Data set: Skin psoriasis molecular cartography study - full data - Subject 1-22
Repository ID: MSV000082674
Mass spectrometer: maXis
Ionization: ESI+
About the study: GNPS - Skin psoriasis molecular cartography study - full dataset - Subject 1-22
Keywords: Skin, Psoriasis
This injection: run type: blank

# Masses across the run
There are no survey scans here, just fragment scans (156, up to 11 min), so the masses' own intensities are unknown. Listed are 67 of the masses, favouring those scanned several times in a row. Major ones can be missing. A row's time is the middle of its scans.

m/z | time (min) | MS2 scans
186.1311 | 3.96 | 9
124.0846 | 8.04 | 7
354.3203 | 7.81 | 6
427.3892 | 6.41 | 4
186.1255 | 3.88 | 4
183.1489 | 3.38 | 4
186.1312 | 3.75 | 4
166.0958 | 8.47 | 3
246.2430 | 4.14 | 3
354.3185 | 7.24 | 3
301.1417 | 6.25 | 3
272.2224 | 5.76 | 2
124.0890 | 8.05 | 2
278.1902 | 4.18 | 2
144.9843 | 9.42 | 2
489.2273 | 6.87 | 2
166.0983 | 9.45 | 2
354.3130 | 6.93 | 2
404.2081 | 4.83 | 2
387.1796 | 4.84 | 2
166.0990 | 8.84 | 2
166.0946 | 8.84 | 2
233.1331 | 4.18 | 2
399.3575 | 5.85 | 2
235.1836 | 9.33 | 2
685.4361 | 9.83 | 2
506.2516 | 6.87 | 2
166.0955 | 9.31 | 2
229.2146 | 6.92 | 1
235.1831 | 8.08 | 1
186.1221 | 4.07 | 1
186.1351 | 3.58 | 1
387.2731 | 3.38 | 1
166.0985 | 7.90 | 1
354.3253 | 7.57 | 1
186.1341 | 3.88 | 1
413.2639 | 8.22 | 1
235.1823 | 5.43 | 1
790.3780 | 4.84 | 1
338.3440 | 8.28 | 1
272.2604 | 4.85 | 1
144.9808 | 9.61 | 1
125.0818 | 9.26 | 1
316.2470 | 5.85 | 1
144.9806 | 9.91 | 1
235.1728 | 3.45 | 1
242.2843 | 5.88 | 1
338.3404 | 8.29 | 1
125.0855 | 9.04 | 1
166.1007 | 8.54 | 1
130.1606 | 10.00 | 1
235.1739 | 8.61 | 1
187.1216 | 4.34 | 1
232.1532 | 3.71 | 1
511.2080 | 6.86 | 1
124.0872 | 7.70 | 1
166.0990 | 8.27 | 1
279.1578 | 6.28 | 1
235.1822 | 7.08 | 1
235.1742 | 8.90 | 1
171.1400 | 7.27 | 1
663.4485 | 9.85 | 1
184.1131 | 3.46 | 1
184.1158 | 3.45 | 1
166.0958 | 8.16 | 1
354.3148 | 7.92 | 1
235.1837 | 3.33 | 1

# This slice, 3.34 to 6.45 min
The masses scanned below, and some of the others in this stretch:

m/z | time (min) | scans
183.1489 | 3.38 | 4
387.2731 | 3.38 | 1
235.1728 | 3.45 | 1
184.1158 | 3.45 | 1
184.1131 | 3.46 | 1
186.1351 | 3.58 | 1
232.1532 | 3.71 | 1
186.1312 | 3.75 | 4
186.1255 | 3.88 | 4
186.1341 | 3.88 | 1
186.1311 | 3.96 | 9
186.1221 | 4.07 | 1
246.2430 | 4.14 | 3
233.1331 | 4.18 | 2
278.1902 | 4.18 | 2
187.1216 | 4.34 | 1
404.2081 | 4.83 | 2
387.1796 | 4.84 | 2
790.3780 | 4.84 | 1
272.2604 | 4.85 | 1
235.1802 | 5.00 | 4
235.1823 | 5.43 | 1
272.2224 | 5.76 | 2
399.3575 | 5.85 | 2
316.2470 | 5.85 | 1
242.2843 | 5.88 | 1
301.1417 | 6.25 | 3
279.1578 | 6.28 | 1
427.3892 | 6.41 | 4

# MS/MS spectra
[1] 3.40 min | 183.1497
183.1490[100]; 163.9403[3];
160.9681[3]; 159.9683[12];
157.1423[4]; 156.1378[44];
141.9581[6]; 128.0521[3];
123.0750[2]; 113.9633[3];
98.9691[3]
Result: Likely formula C10H18N2O ([M+H]+, ion C10H19N2O+). A better scan would help confirm this. (p = 0.91).
Annotated peaks:
156.1378: C9H18NO+ (loss of HCN)
183.1490: precursor

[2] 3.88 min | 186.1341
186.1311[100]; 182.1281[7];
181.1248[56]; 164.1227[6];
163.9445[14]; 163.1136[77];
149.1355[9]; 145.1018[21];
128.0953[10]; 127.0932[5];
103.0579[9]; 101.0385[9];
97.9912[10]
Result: No annotation.

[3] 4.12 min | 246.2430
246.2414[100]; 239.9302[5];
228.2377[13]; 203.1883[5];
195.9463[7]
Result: Composition C14H32NO2+; not identified further. A better scan would help confirm this.

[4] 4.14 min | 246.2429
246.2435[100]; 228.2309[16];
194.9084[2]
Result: Likely formula C14H31NO2 ([M+H]+, ion C14H32NO2+). A better scan would help confirm this. (p = 0.75).
Annotated peaks:
228.2309: C14H30NO+ (loss of H2O)
246.2435: precursor

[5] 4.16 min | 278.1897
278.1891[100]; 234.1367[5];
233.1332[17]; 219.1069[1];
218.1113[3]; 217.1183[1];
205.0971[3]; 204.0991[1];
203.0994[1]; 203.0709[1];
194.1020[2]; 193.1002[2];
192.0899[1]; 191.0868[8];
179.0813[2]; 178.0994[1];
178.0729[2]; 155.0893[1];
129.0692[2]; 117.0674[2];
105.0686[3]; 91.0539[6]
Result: Composition C20H24N+; not identified further. A better scan would help confirm this. (p = 0.98).
Annotated peaks:
91.0539: C7H7+
105.0686: C8H9+
129.0692: C10H9+
191.0868: C15H11+ (loss of C5H13N)
193.1002: C15H13+ (loss of C5H11N)
233.1332: C18H17+ (loss of C2H7N)
278.1891: precursor

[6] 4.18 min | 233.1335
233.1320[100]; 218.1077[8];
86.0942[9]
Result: Composition C18H17+; not identified further. A better scan would help confirm this.

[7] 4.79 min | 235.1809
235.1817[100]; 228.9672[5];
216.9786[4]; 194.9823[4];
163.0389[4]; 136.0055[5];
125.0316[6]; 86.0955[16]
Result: Ion formula probably C14H23N2O+.

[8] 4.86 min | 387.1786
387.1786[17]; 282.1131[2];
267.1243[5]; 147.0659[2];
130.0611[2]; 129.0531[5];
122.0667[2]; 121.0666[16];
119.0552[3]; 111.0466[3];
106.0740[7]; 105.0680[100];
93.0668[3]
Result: Composition C22H27O6+; not identified further. A better scan would help confirm this. Some main peaks are unassigned, so the spectrum may be mixed.

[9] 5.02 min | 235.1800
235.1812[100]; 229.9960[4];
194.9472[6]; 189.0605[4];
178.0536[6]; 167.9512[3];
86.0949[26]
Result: Composition C14H23N2O+; not identified further. A better scan would help confirm this.

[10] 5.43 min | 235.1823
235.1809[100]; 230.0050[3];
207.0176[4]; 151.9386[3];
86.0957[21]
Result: Likely formula C14H22N2O ([M+H]+, ion C14H23N2O+). A better scan would help confirm this. (p = 0.84).
Annotated peaks:
86.0957: C5H12N+
235.1809: precursor

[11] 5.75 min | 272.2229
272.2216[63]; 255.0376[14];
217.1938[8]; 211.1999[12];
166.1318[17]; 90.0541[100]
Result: Likely formula C15H29NO3 ([M+H]+, ion C15H30NO3+). (p = 0.78). Likely class: Carboxylic acids and derivatives.
Annotated peaks:
90.0541: C3H8NO2+
272.2216: precursor

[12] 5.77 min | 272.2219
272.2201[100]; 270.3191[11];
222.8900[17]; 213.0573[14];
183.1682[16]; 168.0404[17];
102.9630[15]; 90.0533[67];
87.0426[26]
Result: Composition C15H30NO3+; not identified further. A better scan would help confirm this.

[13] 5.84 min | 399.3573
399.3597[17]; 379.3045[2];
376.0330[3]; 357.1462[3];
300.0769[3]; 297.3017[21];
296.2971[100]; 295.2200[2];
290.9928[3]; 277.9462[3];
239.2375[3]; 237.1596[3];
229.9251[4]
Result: Composition C23H47N2O3+; not identified further. A better scan would help confirm this.

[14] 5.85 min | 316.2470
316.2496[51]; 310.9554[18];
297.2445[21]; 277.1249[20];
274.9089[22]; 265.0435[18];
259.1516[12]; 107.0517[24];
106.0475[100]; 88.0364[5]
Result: Ion formula probably C17H34NO4+. Some main peaks are unassigned, so the spectrum may be mixed.

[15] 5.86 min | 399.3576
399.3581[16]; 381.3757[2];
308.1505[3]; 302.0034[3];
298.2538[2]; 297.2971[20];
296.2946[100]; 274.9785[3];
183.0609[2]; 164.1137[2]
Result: Likely pendecamaine, CCCCCCCCCCCCCCCC(=O)NCCC[N+](C)(C)CC(=O)[O-] or a close isomer (C23H46N2O3, [M+H]+). A better scan would help confirm this. (p = 0.75).
Annotated peaks:
296.2946: C19H38NO+
399.3581: precursor

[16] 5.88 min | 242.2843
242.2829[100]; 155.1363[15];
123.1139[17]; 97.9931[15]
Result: Composition C16H36N+; not identified further.

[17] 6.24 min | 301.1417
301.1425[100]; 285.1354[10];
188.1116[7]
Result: Composition C16H22NaO4+; not identified further. This ion alone may not settle the call.

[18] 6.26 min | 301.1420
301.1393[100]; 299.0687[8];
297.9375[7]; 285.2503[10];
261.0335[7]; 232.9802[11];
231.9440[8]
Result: Ion formula probably C16H22NaO4+. A better scan would help confirm this.

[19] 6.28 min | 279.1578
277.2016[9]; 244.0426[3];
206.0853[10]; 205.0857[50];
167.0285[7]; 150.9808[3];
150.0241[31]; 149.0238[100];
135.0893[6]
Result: Likely formula C16H22O4 ([M+H]+, ion C16H23O4+). (p = 0.81). Likely class: Benzene and substituted derivatives. A better scan would help confirm this.
Annotated peaks:
149.0238: C8H5O3+
205.0857: C12H13O3+ (loss of C4H10O)

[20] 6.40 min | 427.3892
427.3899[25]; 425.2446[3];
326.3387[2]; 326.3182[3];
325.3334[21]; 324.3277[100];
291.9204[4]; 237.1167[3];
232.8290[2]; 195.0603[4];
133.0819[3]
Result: [M+H]+ of C25H50N2O3; a weak lead is carboxymethyl-dimethyl-[3-(octadecanoylamino)propyl]azanium, CCCCCCCCCCCCCCCCCC(=O)NCCC[N+](C)(C)CC(=O)[O-] or something close to it. (p = 0.59).
Annotated peaks:
324.3277: C21H42NO+
427.3899: precursor

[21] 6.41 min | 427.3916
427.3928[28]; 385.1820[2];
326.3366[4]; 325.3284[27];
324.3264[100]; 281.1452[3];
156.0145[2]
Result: [M+H]+ of C25H50N2O3; a weak lead is carboxymethyl-dimethyl-[3-(octadecanoylamino)propyl]azanium, CCCCCCCCCCCCCCCCCC(=O)NCCC[N+](C)(C)CC(=O)[O-] or something close to it. A better scan would help confirm this. (p = 0.55).
Annotated peaks:
324.3264: C21H42NO+
427.3928: precursor

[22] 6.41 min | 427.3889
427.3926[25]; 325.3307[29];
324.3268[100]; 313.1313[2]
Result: Ion formula probably C25H51N2O3+. A better scan would help confirm this. (p = 0.89).
Annotated peaks:
324.3268: C21H42NO+
427.3926: precursor
Ranked candidates for C25H50N2O3 [M+H]+:
carboxymethyl-dimethyl-[3-(octadecanoylamino)propyl]azanium, CCCCCCCCCCCCCCCCCC(=O)NCCC[N+](C)(C)CC(=O)[O-]: 0.35
CC(C)CCCCCCCCCCCCCCC(=O)NCCC[N+](C)(C)CC(=O)[O-]: 0.06
not listed: 0.59

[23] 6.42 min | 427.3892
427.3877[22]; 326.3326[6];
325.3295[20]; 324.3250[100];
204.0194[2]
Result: [M+H]+ of C25H50N2O3; a weak lead is carboxymethyl-dimethyl-[3-(octadecanoylamino)propyl]azanium, CCCCCCCCCCCCCCCCCC(=O)NCCC[N+](C)(C)CC(=O)[O-] or something close to it. A better scan would help confirm this. (p = 0.55).
Annotated peaks:
324.3250: C21H42NO+
427.3877: precursor

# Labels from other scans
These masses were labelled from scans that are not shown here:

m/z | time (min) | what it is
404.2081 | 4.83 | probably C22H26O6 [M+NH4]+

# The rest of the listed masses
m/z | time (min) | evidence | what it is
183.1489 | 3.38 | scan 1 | probably C10H18N2O [M+H]+
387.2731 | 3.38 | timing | probably [2M+Na]+ of the molecule that gives 183.1489 (C10H18N2O)
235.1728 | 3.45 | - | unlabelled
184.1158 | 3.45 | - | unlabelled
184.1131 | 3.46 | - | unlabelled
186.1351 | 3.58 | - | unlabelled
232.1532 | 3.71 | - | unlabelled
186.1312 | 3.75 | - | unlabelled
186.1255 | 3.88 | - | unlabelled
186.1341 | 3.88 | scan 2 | unlabelled
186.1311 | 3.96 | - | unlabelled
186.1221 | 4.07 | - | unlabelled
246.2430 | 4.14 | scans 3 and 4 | probably C14H31NO2 [M+H]+
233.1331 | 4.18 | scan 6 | probably C18H17+
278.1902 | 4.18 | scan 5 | probably C20H24N+
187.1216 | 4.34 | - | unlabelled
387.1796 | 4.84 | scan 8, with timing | probably [M+H]+ of the molecule that gives 404.2081 (C22H26O6)
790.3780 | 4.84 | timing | probably [2M+NH4]+ of the molecule that gives 404.2081 (C22H26O6)
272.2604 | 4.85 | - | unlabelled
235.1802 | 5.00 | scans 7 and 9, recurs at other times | tentatively C14H23N2O+ (perhaps background, or a peak's tail)
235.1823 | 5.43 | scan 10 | probably C14H22N2O [M+H]+
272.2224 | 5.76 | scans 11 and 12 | probably C15H29NO3 [M+H]+
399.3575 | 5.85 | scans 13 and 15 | likely pendecamaine or an isomer, C23H46N2O3 [M+H]+, usually a lab contaminant
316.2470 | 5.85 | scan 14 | tentatively C17H34NO4+ (the spectrum may be mixed)
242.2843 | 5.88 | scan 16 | probably C16H36N+
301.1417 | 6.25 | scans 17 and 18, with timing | probably [M+Na]+ of the molecule that gives 279.1578 (C16H22O4)
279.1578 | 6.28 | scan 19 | probably C16H22O4 [M+H]+
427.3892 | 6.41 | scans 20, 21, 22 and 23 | tentatively carboxymethyl-dimethyl-[3-(octadecanoylamino)propyl]azanium or an isomer, C25H50N2O3 [M+H]+, usually a lab contaminant

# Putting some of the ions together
- At 3.38 min, 2 masses probably come from one molecule, C10H18N2O: 183.1489 [M+H]+ and 387.2731 [2M+Na]+.
- At 4.83 min, 3 masses probably come from one molecule, C22H26O6: 404.2081 [M+NH4]+, 387.1796 [M+H]+ and 790.3780 [2M+NH4]+.
- At 6.28 min, 2 masses probably come from one molecule, C16H22O4: 279.1578 [M+H]+ and 301.1417 [M+Na]+.